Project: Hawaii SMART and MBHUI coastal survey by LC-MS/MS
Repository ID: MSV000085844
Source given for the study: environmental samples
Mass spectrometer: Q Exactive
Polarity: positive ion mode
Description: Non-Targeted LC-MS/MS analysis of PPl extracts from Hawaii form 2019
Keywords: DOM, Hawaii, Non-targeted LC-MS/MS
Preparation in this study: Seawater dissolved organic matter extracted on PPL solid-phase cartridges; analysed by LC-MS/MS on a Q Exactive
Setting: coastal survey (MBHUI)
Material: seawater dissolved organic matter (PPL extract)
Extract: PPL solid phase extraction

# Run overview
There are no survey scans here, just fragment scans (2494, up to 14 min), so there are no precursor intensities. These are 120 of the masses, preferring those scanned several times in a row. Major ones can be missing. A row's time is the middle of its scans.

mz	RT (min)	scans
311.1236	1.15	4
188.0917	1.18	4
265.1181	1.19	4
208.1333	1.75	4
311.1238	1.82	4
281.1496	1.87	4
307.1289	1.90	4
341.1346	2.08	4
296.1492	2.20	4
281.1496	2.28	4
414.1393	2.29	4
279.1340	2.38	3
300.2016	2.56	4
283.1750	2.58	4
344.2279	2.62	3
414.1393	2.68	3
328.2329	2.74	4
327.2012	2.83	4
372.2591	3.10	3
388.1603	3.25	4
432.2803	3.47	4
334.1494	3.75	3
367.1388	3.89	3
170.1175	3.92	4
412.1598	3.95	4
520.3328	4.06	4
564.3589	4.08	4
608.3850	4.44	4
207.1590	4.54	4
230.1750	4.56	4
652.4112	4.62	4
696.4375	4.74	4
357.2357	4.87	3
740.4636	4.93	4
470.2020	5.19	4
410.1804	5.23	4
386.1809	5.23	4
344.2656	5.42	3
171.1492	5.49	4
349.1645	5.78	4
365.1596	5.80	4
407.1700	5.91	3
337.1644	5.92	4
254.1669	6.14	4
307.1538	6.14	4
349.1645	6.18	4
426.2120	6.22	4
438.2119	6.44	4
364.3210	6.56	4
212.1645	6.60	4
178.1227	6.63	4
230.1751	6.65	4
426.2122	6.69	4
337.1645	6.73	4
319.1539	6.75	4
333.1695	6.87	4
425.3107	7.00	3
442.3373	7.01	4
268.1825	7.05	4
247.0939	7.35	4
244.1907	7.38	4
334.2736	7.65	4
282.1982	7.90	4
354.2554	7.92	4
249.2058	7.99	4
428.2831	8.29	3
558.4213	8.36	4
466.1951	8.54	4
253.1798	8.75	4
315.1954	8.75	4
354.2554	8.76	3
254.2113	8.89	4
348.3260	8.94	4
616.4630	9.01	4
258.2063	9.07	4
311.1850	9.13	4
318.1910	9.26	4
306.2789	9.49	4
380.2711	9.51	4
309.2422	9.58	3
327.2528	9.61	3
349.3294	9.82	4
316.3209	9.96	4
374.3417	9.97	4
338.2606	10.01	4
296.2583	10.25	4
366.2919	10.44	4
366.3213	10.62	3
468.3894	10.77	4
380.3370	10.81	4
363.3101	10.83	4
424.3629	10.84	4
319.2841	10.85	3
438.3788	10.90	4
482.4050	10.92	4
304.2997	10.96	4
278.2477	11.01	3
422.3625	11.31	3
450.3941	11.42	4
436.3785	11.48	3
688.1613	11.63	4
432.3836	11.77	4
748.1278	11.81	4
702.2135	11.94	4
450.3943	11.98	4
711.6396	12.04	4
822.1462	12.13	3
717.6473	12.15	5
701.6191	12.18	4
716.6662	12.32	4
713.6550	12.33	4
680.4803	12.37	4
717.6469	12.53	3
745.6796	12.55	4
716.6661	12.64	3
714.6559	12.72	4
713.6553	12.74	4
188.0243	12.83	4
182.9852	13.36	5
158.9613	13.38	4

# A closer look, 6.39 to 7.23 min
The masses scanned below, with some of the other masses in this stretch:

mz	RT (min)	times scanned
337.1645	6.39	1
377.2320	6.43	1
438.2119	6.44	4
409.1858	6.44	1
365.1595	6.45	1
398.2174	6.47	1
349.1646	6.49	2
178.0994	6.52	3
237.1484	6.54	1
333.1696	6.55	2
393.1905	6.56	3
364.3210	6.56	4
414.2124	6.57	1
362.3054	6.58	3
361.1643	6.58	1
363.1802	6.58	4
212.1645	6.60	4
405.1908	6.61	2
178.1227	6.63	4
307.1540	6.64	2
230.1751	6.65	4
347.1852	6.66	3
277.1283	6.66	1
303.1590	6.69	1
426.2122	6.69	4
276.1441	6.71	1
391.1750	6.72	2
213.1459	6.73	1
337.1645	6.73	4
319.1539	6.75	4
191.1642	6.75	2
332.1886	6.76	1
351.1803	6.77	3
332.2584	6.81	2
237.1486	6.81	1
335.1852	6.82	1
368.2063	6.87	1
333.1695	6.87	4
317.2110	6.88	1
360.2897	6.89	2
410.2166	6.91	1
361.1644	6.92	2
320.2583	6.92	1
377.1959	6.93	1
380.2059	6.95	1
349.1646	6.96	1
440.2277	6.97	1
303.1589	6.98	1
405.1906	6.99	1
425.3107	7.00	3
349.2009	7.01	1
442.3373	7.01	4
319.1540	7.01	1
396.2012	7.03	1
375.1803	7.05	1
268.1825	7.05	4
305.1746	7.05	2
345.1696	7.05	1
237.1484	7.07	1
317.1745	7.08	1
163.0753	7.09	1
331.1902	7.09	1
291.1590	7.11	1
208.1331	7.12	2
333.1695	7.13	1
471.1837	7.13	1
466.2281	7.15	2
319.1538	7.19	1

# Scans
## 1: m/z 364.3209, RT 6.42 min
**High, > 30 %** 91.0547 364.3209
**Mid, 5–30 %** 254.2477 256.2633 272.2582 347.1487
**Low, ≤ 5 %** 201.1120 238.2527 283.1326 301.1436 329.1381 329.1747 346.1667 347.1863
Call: C23H42NO2+; most likely C23H42NO2 as [M]+. No structure assigned.
Fragment ions:
- 364.3209 C23H42NO2+ precursor
- 254.2477 C16H32NO+
- 91.0547 C7H7+

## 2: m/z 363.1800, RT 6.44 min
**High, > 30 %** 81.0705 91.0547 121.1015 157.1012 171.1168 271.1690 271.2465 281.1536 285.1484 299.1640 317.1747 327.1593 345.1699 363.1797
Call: C20H27O6+; most likely C20H26O6 as [M+H]+. No structure assigned.
Fragment ions:
- 363.1797 C20H27O6+ precursor
- 345.1699 C20H25O5+
- 327.1593 C20H23O4+
- 285.1484 C18H21O3+
- 281.1536 C19H21O2+
- 171.1168 C13H15+
- 157.1012 C12H13+
- 121.1015 C9H13+
- 91.0547 C7H7+
- 81.0705 C6H9+

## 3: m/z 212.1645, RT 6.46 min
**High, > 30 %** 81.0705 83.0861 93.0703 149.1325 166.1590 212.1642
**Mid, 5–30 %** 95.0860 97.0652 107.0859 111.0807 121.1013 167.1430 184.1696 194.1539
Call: Ion formula C12H22NO2+; adduct and structure open.
Fragment ions:
- 212.1642 C12H22NO2+ precursor
- 194.1539 C12H20NO+
- 184.1696 C11H22NO+
- 167.1430 C11H19O+
- 166.1590 C11H20N+
- 149.1325 C11H17+
- 121.1013 C9H13+
- 111.0807 C7H11O+
- 107.0859 C8H11+
- 97.0652 C6H9O+
- 95.0860 C7H11+
- 93.0703 C7H9+
- 83.0861 C6H11+
- 81.0705 C6H9+
Ranked candidates:
- azacyclotridecane-2,13-dione, O=C1CCCCCCCCCCC(=O)N1 as [M+H]+: 0.16
- 12-amino-12-oxododecanoic acid, NC(=O)CCCCCCCCCCC(=O)O as [M+H-H2O]+ (in silico): 0.09
- none of these: 0.75

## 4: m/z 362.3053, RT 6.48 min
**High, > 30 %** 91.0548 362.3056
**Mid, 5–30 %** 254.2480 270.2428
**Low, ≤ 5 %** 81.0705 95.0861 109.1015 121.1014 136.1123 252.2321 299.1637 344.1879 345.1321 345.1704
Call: C23H40NO2+; most likely C23H40NO2 as [M]+. No structure assigned.
Fragment ions:
- 362.3056 C23H40NO2+ precursor
- 270.2428 C16H32NO2+
- 254.2480 C16H32NO+
- 252.2321 C16H30NO+
- 136.1123 C9H14N+
- 121.1014 C9H13+
- 109.1015 C8H13+
- 95.0861 C7H11+
- 91.0548 C7H7+
- 81.0705 C6H9+

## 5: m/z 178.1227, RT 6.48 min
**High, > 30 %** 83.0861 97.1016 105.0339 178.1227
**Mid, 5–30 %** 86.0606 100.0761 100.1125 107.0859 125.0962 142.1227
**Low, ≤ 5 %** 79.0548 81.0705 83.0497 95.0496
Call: Ion formula C11H16NO+; adduct and structure open.
Fragment ions:
- 178.1227 C11H16NO+ precursor
- 125.0962 C8H13O+
- 107.0859 C8H11+
- 105.0339 C7H5O+
- 100.0761 C5H10NO+
- 97.1016 C7H13+
- 86.0606 C4H8NO+
- 83.0861 C6H11+
- 81.0705 C6H9+

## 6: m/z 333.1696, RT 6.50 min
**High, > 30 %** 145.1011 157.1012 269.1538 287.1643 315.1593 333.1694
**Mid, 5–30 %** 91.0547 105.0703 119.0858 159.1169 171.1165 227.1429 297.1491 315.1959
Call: Ion formula C19H25O5+; adduct and structure open.
Fragment ions:
- 333.1694 C19H25O5+ precursor
- 315.1593 C19H23O4+
- 297.1491 C19H21O3+
- 287.1643 C18H23O3+
- 269.1538 C18H21O2+
- 227.1429 C16H19O+
- 171.1165 C13H15+
- 159.1169 C12H15+
- 157.1012 C12H13+
- 145.1011 C11H13+
- 119.0858 C9H11+
- 105.0703 C8H9+
- 91.0547 C7H7+

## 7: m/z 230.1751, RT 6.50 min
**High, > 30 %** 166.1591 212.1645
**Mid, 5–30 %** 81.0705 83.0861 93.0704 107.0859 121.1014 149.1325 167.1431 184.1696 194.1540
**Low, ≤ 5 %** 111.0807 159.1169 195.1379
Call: C12H24NO3+; most likely C12H23NO3 as [M+H]+. No structure assigned.
Fragment ions:
- 212.1645 C12H22NO2+
- 195.1379 C12H19O2+
- 194.1540 C12H20NO+
- 184.1696 C11H22NO+
- 167.1431 C11H19O+
- 166.1591 C11H20N+
- 159.1169 C12H15+
- 149.1325 C11H17+
- 121.1014 C9H13+
- 111.0807 C7H11O+
- 107.0859 C8H11+
- 93.0704 C7H9+
- 83.0861 C6H11+
- 81.0705 C6H9+
Ranked candidates for C12H23NO3 [M+H]+:
- 12-amino-12-oxododecanoic acid, NC(=O)CCCCCCCCCCC(=O)O (in silico): 0.21
- none of these: 0.79

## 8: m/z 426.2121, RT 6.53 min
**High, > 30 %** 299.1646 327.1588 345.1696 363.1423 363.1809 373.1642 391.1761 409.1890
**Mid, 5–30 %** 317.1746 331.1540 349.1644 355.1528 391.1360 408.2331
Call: C21H32NO8+; most likely C21H28O8 as [M+NH4]+. No structure assigned.
Fragment ions:
- 391.1761 C21H27O7+
- 363.1809 C20H27O6+
- 299.1646 C19H23O3+

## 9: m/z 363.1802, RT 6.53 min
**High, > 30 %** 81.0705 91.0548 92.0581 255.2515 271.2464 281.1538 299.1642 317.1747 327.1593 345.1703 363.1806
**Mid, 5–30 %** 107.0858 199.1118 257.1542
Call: C20H27O6+; most likely C20H26O6 as [M+H]+. No structure assigned.
Fragment ions:
- 363.1806 C20H27O6+ precursor
- 345.1703 C20H25O5+
- 327.1593 C20H23O4+
- 317.1747 C19H25O4+
- 299.1642 C19H23O3+
- 281.1538 C19H21O2+
- 257.1542 C17H21O2+
- 199.1118 C14H15O+
- 107.0858 C8H11+
- 91.0548 C7H7+
- 81.0705 C6H9+

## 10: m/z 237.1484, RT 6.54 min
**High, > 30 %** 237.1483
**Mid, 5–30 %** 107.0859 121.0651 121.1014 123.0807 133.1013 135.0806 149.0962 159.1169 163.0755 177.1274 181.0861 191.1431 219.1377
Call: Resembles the [M+H]+ spectrum of parthenolide (C=C1C(=O)OC2C1CCC(C)=CCCC1(C)OC21, m/z 249.1485); the precursor differs by -C. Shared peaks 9, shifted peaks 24. That gives C14H20O3 ([M+H]+). Treat the relationship as a lead only.
Fragment ions:
- 237.1483 C14H21O3+ precursor
- 219.1377 C14H19O2+
- 191.1431 C13H19O+
- 177.1274 C12H17O+
- 163.0755 C10H11O2+
- 159.1169 C12H15+
- 149.0962 C10H13O+
- 135.0806 C9H11O+
- 133.1013 C10H13+
- 123.0807 C8H11O+
- 121.1014 C9H13+
- 121.0651 C8H9O+
- 107.0859 C8H11+

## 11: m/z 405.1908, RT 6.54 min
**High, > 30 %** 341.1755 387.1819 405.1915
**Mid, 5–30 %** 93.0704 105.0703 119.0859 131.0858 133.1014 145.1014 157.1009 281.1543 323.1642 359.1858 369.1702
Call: C22H29O7+; most likely C22H28O7 as [M+H]+. No structure assigned.
Fragment ions:
- 405.1915 C22H29O7+ precursor
- 387.1819 C22H27O6+
- 369.1702 C22H25O5+
- 359.1858 C21H27O5+
- 341.1755 C21H25O4+
- 323.1642 C21H23O3+
- 281.1543 C19H21O2+
- 157.1009 C12H13+
- 145.1014 C11H13+
- 133.1014 C10H13+
- 131.0858 C10H11+
- 119.0859 C9H11+
- 105.0703 C8H9+
- 93.0704 C7H9+
Ranked candidates for C22H28O7 [M+H]+:
- CC12CCC(=O)OC1=CCC1C2C(=O)CC2(C)C1CCC21OCOC12COCO2: 0.19
- CC1C(=O)OC2CC34C5OC(=O)C3(OC3OC(=O)C(C)C34C(C(C)(C)C)C5C)C21: 0.04
- none of these: 0.77

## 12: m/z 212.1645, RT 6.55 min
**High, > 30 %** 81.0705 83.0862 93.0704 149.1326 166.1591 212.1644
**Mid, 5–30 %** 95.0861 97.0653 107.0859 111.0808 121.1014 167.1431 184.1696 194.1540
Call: Comes out with scan 7, and the two masses fit one molecule, C12H23NO3, as [M+H]+ there and [M+H-H2O]+ here. That would make the ion C12H22NO2+.
Fragment ions:
- 212.1644 C12H22NO2+ precursor
- 194.1540 C12H20NO+
- 184.1696 C11H22NO+
- 167.1431 C11H19O+
- 166.1591 C11H20N+
- 149.1326 C11H17+
- 121.1014 C9H13+
- 111.0808 C7H11O+
- 107.0859 C8H11+
- 97.0653 C6H9O+
- 95.0861 C7H11+
- 93.0704 C7H9+
- 83.0862 C6H11+
- 81.0705 C6H9+

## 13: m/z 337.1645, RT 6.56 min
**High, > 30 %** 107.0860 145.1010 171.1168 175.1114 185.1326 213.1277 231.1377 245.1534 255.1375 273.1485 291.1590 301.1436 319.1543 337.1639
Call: C18H25O6+; most likely C18H24O6 as [M+H]+. No structure assigned.
Fragment ions:
- 337.1639 C18H25O6+ precursor
- 319.1543 C18H23O5+
- 301.1436 C18H21O4+
- 273.1485 C17H21O3+
- 245.1534 C16H21O2+
- 213.1277 C15H17O+
- 185.1326 C14H17+
- 175.1114 C12H15O+
- 171.1168 C13H15+
- 145.1010 C11H13+
- 107.0860 C8H11+

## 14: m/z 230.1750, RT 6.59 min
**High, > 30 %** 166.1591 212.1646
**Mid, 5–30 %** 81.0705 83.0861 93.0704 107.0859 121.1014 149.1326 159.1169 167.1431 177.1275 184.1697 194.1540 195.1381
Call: C12H24NO3+; most likely C12H23NO3 as [M+H]+. No structure assigned.
Fragment ions:
- 212.1646 C12H22NO2+
- 195.1381 C12H19O2+
- 194.1540 C12H20NO+
- 184.1697 C11H22NO+
- 177.1275 C12H17O+
- 167.1431 C11H19O+
- 166.1591 C11H20N+
- 159.1169 C12H15+
- 149.1326 C11H17+
- 121.1014 C9H13+
- 107.0859 C8H11+
- 93.0704 C7H9+
- 83.0861 C6H11+
- 81.0705 C6H9+
Ranked candidates for C12H23NO3 [M+H]+:
- 12-amino-12-oxododecanoic acid, NC(=O)CCCCCCCCCCC(=O)O (in silico): 0.21
- none of these: 0.79

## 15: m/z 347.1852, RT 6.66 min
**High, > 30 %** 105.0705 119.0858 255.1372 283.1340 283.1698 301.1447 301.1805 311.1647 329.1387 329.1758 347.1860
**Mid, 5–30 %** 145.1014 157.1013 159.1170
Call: Ion formula C20H27O5+; adduct and structure open.
Fragment ions:
- 347.1860 C20H27O5+ precursor
- 329.1758 C20H25O4+
- 311.1647 C20H23O3+
- 301.1805 C19H25O3+
- 301.1447 C18H21O4+
- 283.1698 C19H23O2+
- 283.1340 C18H19O3+
- 159.1170 C12H15+
- 157.1013 C12H13+
- 145.1014 C11H13+
- 119.0858 C9H11+
- 105.0705 C8H9+

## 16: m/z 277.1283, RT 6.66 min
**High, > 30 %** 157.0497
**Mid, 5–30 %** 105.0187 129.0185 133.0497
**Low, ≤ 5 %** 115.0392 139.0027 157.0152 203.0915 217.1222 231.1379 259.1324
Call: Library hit: Triethyl citrate; C12H20O7; [M+H]+; CCOC(=O)CC(O)(CC(=O)OCC)C(=O)OCC.
Fragment ions:
- 203.0915 C9H15O5+
- 157.0497 C7H9O4+
- 133.0497 C5H9O4+
- 129.0185 C5H5O4+
- 115.0392 C5H7O3+
- 105.0187 C3H5O4+

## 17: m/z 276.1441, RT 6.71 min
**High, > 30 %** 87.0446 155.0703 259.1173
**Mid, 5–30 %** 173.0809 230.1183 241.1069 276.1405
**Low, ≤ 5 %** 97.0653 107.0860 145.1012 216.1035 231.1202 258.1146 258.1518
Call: C12H22NO6+; most likely C12H18O6 as [M+NH4]+. No structure assigned.
Fragment ions:
- 241.1069 C12H17O5+
- 173.0809 C8H13O4+
- 155.0703 C8H11O3+
- 87.0446 C4H7O2+
Ranked candidates for C12H18O6 [M+NH4]+:
- 4,8,12-trimethyl-1,5,9-trioxacyclododecane-2,6,10-trione, CC1CC(=O)OC(C)CC(=O)OC(C)CC(=O)O1: 0.48
- 3,8,12-trimethyl-1,5,9-trioxacyclododecane-2,6,10-trione, CC1CC(=O)OCC(C)C(=O)OC(C)CC(=O)O1: 0.06
- 3-(3-but-3-enoyloxybutanoyloxy)butanoic acid, C=CCC(=O)OC(C)CC(=O)OC(C)CC(=O)O: 0.03
- none of these: 0.43

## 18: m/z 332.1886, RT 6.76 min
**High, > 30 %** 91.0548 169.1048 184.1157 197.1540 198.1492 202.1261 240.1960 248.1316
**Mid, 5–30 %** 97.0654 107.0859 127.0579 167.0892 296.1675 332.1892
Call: C16H30NO4S+; most likely C16H29NO4S as [M+H]+. No structure assigned.
Fragment ions:
- 332.1892 C16H30NO4S+ precursor
- 248.1316 C11H22NO3S+
- 240.1960 C14H26NO2+
- 202.1261 C10H20NOS+
- 198.1492 C11H20NO2+
- 197.1540 C12H21O2+
- 184.1157 C10H18NS+
- 169.1048 C10H17S+
- 167.0892 C10H15S+
- 127.0579 C7H11S+
- 107.0859 C8H11+
- 97.0654 C6H9O+
- 91.0548 C7H7+

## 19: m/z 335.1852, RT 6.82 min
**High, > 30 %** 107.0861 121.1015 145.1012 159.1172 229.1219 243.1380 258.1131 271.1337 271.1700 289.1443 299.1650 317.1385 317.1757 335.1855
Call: Ion formula C19H27O5+; adduct and structure open.
Fragment ions:
- 335.1855 C19H27O5+ precursor
- 317.1757 C19H25O4+
- 299.1650 C19H23O3+
- 289.1443 C17H21O4+
- 271.1700 C18H23O2+
- 271.1337 C17H19O3+
- 243.1380 C16H19O2+
- 159.1172 C12H15+
- 145.1012 C11H13+
- 121.1015 C9H13+
- 107.0861 C8H11+

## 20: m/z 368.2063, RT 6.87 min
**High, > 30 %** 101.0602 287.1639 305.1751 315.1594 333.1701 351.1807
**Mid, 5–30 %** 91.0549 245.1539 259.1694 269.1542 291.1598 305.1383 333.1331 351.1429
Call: C19H30NO6+; most likely C19H26O6 as [M+NH4]+. No structure assigned.
Fragment ions:
- 351.1807 C19H27O6+
- 333.1701 C19H25O5+
- 315.1594 C19H23O4+
- 305.1751 C18H25O4+
- 291.1598 C17H23O4+
- 269.1542 C18H21O2+
- 259.1694 C17H23O2+
- 245.1539 C16H21O2+
- 101.0602 C5H9O2+
- 91.0549 C7H7+

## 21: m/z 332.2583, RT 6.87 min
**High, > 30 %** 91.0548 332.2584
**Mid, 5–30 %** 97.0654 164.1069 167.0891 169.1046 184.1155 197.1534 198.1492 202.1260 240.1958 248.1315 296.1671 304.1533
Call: C21H34NO2+; most likely C21H34NO2 as [M]+. No structure assigned.
Fragment ions:
- 332.2584 C21H34NO2+ precursor
- 240.1958 C14H26NO2+
- 198.1492 C11H20NO2+
- 197.1534 C12H21O2+
- 164.1069 C10H14NO+
- 97.0654 C6H9O+
- 91.0548 C7H7+

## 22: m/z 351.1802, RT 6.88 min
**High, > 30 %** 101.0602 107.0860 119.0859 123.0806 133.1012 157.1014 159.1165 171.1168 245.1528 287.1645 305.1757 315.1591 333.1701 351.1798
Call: Ion formula C19H27O6+; adduct and structure open.
Fragment ions:
- 351.1798 C19H27O6+ precursor
- 333.1701 C19H25O5+
- 315.1591 C19H23O4+
- 305.1757 C18H25O4+
- 287.1645 C18H23O3+
- 171.1168 C13H15+
- 159.1165 C12H15+
- 157.1014 C12H13+
- 133.1012 C10H13+
- 123.0806 C8H11O+
- 119.0859 C9H11+
- 107.0860 C8H11+
- 101.0602 C5H9O2+

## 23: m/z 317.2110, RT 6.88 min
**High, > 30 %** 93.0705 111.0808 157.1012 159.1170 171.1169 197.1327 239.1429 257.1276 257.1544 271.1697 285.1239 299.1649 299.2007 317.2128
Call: Ion formula C20H29O3+; adduct and structure open.
Fragment ions:
- 317.2128 C20H29O3+ precursor
- 299.2007 C20H27O2+
- 271.1697 C18H23O2+
- 257.1544 C17H21O2+
- 239.1429 C17H19O+
- 197.1327 C15H17+
- 171.1169 C13H15+
- 159.1170 C12H15+
- 157.1012 C12H13+
- 111.0808 C7H11O+
- 93.0705 C7H9+

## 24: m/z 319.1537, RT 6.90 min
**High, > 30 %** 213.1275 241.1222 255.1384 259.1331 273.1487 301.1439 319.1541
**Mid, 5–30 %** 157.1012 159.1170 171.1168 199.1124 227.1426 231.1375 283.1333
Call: This mass peaks at the same time as that of scan 13, and the two masses fit one molecule, C18H24O6, as [M+H]+ there and [M+H-H2O]+ here. So this ion is probably C18H23O5+.
Fragment ions:
- 319.1541 C18H23O5+ precursor
- 301.1439 C18H21O4+
- 283.1333 C18H19O3+
- 273.1487 C17H21O3+
- 259.1331 C16H19O3+
- 255.1384 C17H19O2+
- 241.1222 C16H17O2+
- 213.1275 C15H17O+
- 199.1124 C14H15O+
- 171.1168 C13H15+
- 159.1170 C12H15+
- 157.1012 C12H13+

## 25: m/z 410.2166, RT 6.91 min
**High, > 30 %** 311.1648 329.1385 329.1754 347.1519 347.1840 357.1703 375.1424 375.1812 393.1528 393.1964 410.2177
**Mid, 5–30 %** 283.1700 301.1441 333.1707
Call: C21H32NO7+; most likely C21H28O7 as [M+NH4]+. No structure assigned.
Fragment ions:
- 410.2177 C21H32NO7+ precursor
- 375.1812 C21H27O6+
- 357.1703 C21H25O5+
- 333.1707 C19H25O5+
- 329.1754 C20H25O4+
- 329.1385 C19H21O5+
- 311.1648 C20H23O3+
- 301.1441 C18H21O4+
- 283.1700 C19H23O2+

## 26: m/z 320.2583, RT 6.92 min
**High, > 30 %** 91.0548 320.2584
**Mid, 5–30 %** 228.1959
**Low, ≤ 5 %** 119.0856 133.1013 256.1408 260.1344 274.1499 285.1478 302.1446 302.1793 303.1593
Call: C20H34NO2+; most likely C20H34NO2 as [M]+. No structure assigned.
Fragment ions:
- 320.2584 C20H34NO2+ precursor
- 228.1959 C13H26NO2+
- 91.0548 C7H7+
Ranked candidates for C20H34NO2 [M]+:
- C[N+](C)(CCCCCCCCCCC(=O)O)Cc1ccccc1 (in silico): 0.16
- none of these: 0.84

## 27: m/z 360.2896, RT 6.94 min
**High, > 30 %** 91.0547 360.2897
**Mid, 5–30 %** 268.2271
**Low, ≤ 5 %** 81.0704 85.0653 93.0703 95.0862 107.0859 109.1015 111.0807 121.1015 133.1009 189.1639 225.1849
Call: Ion formula C23H38NO2+; adduct and structure open.
Fragment ions:
- 360.2897 C23H38NO2+ precursor
- 268.2271 C16H30NO2+
- 225.1849 C14H25O2+
- 133.1009 C10H13+
- 111.0807 C7H11O+
- 109.1015 C8H13+
- 107.0859 C8H11+
- 95.0862 C7H11+
- 93.0703 C7H9+
- 91.0547 C7H7+
- 85.0653 C5H9O+
- 81.0704 C6H9+

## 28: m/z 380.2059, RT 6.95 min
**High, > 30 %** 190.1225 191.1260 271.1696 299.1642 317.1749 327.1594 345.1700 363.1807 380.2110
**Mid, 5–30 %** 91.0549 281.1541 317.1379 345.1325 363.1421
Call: Ion formula C20H30NO6+; adduct and structure open.
Fragment ions:
- 380.2110 C20H30NO6+ precursor
- 363.1807 C20H27O6+
- 345.1700 C20H25O5+
- 327.1594 C20H23O4+
- 317.1749 C19H25O4+
- 299.1642 C19H23O3+
- 281.1541 C19H21O2+
- 271.1696 C18H23O2+
- 190.1225 C12H16NO+
- 91.0549 C7H7+

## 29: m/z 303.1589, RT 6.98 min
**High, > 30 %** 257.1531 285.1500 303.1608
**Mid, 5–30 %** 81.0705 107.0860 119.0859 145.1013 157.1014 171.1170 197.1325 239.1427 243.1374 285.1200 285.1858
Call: Ion formula C18H23O4+; adduct and structure open.
Fragment ions:
- 303.1608 C18H23O4+ precursor
- 285.1500 C18H21O3+
- 197.1325 C15H17+
- 171.1170 C13H15+
- 157.1014 C12H13+
- 145.1013 C11H13+
- 119.0859 C9H11+
- 107.0860 C8H11+
- 81.0705 C6H9+

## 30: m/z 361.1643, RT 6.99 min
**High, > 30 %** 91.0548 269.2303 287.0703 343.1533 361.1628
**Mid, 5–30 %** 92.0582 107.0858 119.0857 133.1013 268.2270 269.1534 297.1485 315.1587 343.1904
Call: Ion formula C20H25O6+; adduct and structure open.
Fragment ions:
- 361.1628 C20H25O6+ precursor
- 297.1485 C19H21O3+
- 133.1013 C10H13+
- 119.0857 C9H11+
- 107.0858 C8H11+
- 91.0548 C7H7+

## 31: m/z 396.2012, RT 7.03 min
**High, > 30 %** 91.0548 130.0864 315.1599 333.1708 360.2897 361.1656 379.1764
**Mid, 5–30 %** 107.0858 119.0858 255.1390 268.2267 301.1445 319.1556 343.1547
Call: Ion formula C20H30NO7+; adduct and structure open.
Fragment ions:
- 379.1764 C20H27O7+
- 361.1656 C20H25O6+
- 343.1547 C20H23O5+
- 333.1708 C19H25O5+
- 319.1556 C18H23O5+
- 315.1599 C19H23O4+
- 301.1445 C18H21O4+
- 255.1390 C17H19O2+
- 119.0858 C9H11+
- 107.0858 C8H11+
- 91.0548 C7H7+

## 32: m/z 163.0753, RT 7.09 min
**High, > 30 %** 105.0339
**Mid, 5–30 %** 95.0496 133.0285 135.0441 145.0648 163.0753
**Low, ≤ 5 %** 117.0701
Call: Ion formula C10H11O2+; adduct and structure open.
Fragment ions:
- 163.0753 C10H11O2+ precursor
- 145.0648 C10H9O+
- 135.0441 C8H7O2+
- 133.0285 C8H5O2+
- 105.0339 C7H5O+
- 95.0496 C6H7O+

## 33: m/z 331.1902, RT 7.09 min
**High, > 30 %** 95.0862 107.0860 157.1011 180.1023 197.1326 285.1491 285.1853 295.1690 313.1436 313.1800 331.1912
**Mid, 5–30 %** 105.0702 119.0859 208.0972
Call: Ion formula C20H27O4+; adduct and structure open.
Fragment ions:
- 331.1912 C20H27O4+ precursor
- 313.1800 C20H25O3+
- 285.1853 C19H25O2+
- 285.1491 C18H21O3+
- 197.1326 C15H17+
- 157.1011 C12H13+
- 119.0859 C9H11+
- 107.0860 C8H11+
- 105.0702 C8H9+
- 95.0862 C7H11+

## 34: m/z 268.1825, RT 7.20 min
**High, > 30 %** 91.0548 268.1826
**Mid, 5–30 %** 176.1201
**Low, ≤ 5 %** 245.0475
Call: C16H27ClN+; most likely C16H27ClN as [M]+. No structure assigned.
Fragment ions:
- 268.1826 C16H27ClN+ precursor
- 176.1201 C9H19ClN+
- 91.0548 C7H7+
Ranked candidates:
- C[N+](C)(CCCCCCCCl)Cc1ccccc1 as [M]+ (in silico): 0.15
- N-benzyl-N-(2-chloroethyl)heptan-1-amine, CCCCCCCN(CCCl)Cc1ccccc1 as [M+H]+: 0.08
- none of these: 0.77

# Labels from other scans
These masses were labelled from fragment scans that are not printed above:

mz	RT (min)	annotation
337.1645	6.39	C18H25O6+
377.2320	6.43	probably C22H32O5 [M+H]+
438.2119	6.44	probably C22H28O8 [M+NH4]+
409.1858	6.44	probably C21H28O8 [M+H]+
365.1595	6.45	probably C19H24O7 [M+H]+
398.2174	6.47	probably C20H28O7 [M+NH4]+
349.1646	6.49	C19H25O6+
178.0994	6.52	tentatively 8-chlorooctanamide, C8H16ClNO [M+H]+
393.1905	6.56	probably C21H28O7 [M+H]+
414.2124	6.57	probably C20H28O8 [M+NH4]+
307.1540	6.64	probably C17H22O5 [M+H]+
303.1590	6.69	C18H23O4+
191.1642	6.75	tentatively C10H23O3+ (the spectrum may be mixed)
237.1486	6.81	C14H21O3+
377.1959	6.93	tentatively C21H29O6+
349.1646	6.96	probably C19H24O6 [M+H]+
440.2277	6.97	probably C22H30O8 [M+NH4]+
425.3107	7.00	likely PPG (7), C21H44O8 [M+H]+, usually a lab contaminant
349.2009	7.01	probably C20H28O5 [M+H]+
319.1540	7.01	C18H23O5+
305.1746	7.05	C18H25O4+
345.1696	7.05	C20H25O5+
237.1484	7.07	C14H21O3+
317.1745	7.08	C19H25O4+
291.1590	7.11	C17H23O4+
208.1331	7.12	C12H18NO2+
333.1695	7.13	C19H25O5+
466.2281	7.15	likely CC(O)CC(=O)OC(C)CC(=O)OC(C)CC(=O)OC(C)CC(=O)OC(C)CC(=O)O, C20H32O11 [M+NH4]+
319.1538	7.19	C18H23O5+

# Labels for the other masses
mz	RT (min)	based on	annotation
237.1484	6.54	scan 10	probably C14H20O3 [M+H]+
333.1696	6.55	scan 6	C19H25O5+
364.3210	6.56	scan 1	probably C23H42NO2 [M]+
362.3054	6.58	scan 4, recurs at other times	probably C23H40NO2 [M]+ (perhaps background, or a peak's tail)
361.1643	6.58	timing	probably [M+H-2H2O]+ of the molecule that gives 414.2124 (C20H28O8)
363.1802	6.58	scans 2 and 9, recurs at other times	probably C20H26O6 [M+H]+ (perhaps background, or a peak's tail)
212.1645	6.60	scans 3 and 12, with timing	probably [M+H-H2O]+ of the molecule that gives 230.1751 (C12H23NO3)
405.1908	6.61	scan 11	probably C22H28O7 [M+H]+
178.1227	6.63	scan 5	C11H16NO+
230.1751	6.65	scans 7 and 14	probably C12H23NO3 [M+H]+
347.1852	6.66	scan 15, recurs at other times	C20H27O5+ (perhaps background, or a peak's tail)
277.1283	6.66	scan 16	putatively Triethyl citrate, C12H20O7 [M+H]+, usually a lab contaminant
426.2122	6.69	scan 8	probably C21H28O8 [M+NH4]+
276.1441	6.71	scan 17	probably C12H18O6 [M+NH4]+
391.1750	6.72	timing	probably [M+H-H2O]+ of the molecule that gives 426.2122 (C21H28O8)
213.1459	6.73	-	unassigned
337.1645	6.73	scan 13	probably C18H24O6 [M+H]+
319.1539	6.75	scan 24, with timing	probably [M+H-H2O]+ of the molecule that gives 337.1645 (C18H24O6)
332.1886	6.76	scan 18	probably C16H29NO4S [M+H]+
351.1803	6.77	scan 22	C19H27O6+
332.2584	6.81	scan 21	probably C21H34NO2 [M]+
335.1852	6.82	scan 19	C19H27O5+
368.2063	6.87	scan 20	probably C19H26O6 [M+NH4]+
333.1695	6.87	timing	probably [M+H-H2O]+ of the molecule that gives 368.2063 (C19H26O6)
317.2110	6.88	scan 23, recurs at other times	C20H29O3+ (perhaps background, or a peak's tail)
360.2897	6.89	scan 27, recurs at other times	C23H38NO2+ (perhaps background, or a peak's tail)
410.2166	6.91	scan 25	probably C21H28O7 [M+NH4]+
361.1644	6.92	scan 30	C20H25O6+
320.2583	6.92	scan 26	probably C20H34NO2 [M]+
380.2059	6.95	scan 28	C20H30NO6+
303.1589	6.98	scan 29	C18H23O4+
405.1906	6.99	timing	probably [M+H-H2O]+ of the molecule that gives 440.2277 (C22H30O8)
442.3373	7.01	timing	probably [M+NH4]+ of the molecule that gives 425.3107 (likely PPG (7)), usually a lab contaminant
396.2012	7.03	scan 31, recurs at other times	C20H30NO7+ (perhaps background, or a peak's tail)
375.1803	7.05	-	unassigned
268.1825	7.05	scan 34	probably C16H27ClN [M]+
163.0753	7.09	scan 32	C10H11O2+
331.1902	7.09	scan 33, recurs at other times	C20H27O4+ (perhaps background, or a peak's tail)
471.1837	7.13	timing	probably [M+Na]+ of the molecule that gives 466.2281 (C20H32O11)

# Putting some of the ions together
- At 6.57 min, 2 masses probably come from one molecule, C20H28O8: 414.2124 [M+NH4]+ and 361.1643 [M+H-2H2O]+.
- At 6.65 min, 2 masses probably come from one molecule, C12H23NO3: 230.1751 [M+H]+ and 212.1645 [M+H-H2O]+.
- At 6.69 min, 2 masses probably come from one molecule, C21H28O8: 426.2122 [M+NH4]+ and 391.1750 [M+H-H2O]+.
- At 6.73 min, 2 masses probably come from one molecule, C18H24O6: 337.1645 [M+H]+ and 319.1539 [M+H-H2O]+.
- At 6.87 min, 2 masses probably come from one molecule, C19H26O6: 368.2063 [M+NH4]+ and 333.1695 [M+H-H2O]+.
- At 6.97 min, 2 masses probably come from one molecule, C22H30O8: 440.2277 [M+NH4]+ and 405.1906 [M+H-H2O]+.
- At 7.00 min, 2 masses probably come from one molecule, likely PPG (7) (C21H44O8), usually a lab contaminant: 425.3107 [M+H]+ and 442.3373 [M+NH4]+.
- At 7.15 min, 2 masses probably come from one molecule, likely CC(O)CC(=O)OC(C)CC(=O)OC(C)CC(=O)OC(C)CC(=O)OC(C)CC(=O)O (C20H32O11): 466.2281 [M+NH4]+ and 471.1837 [M+Na]+.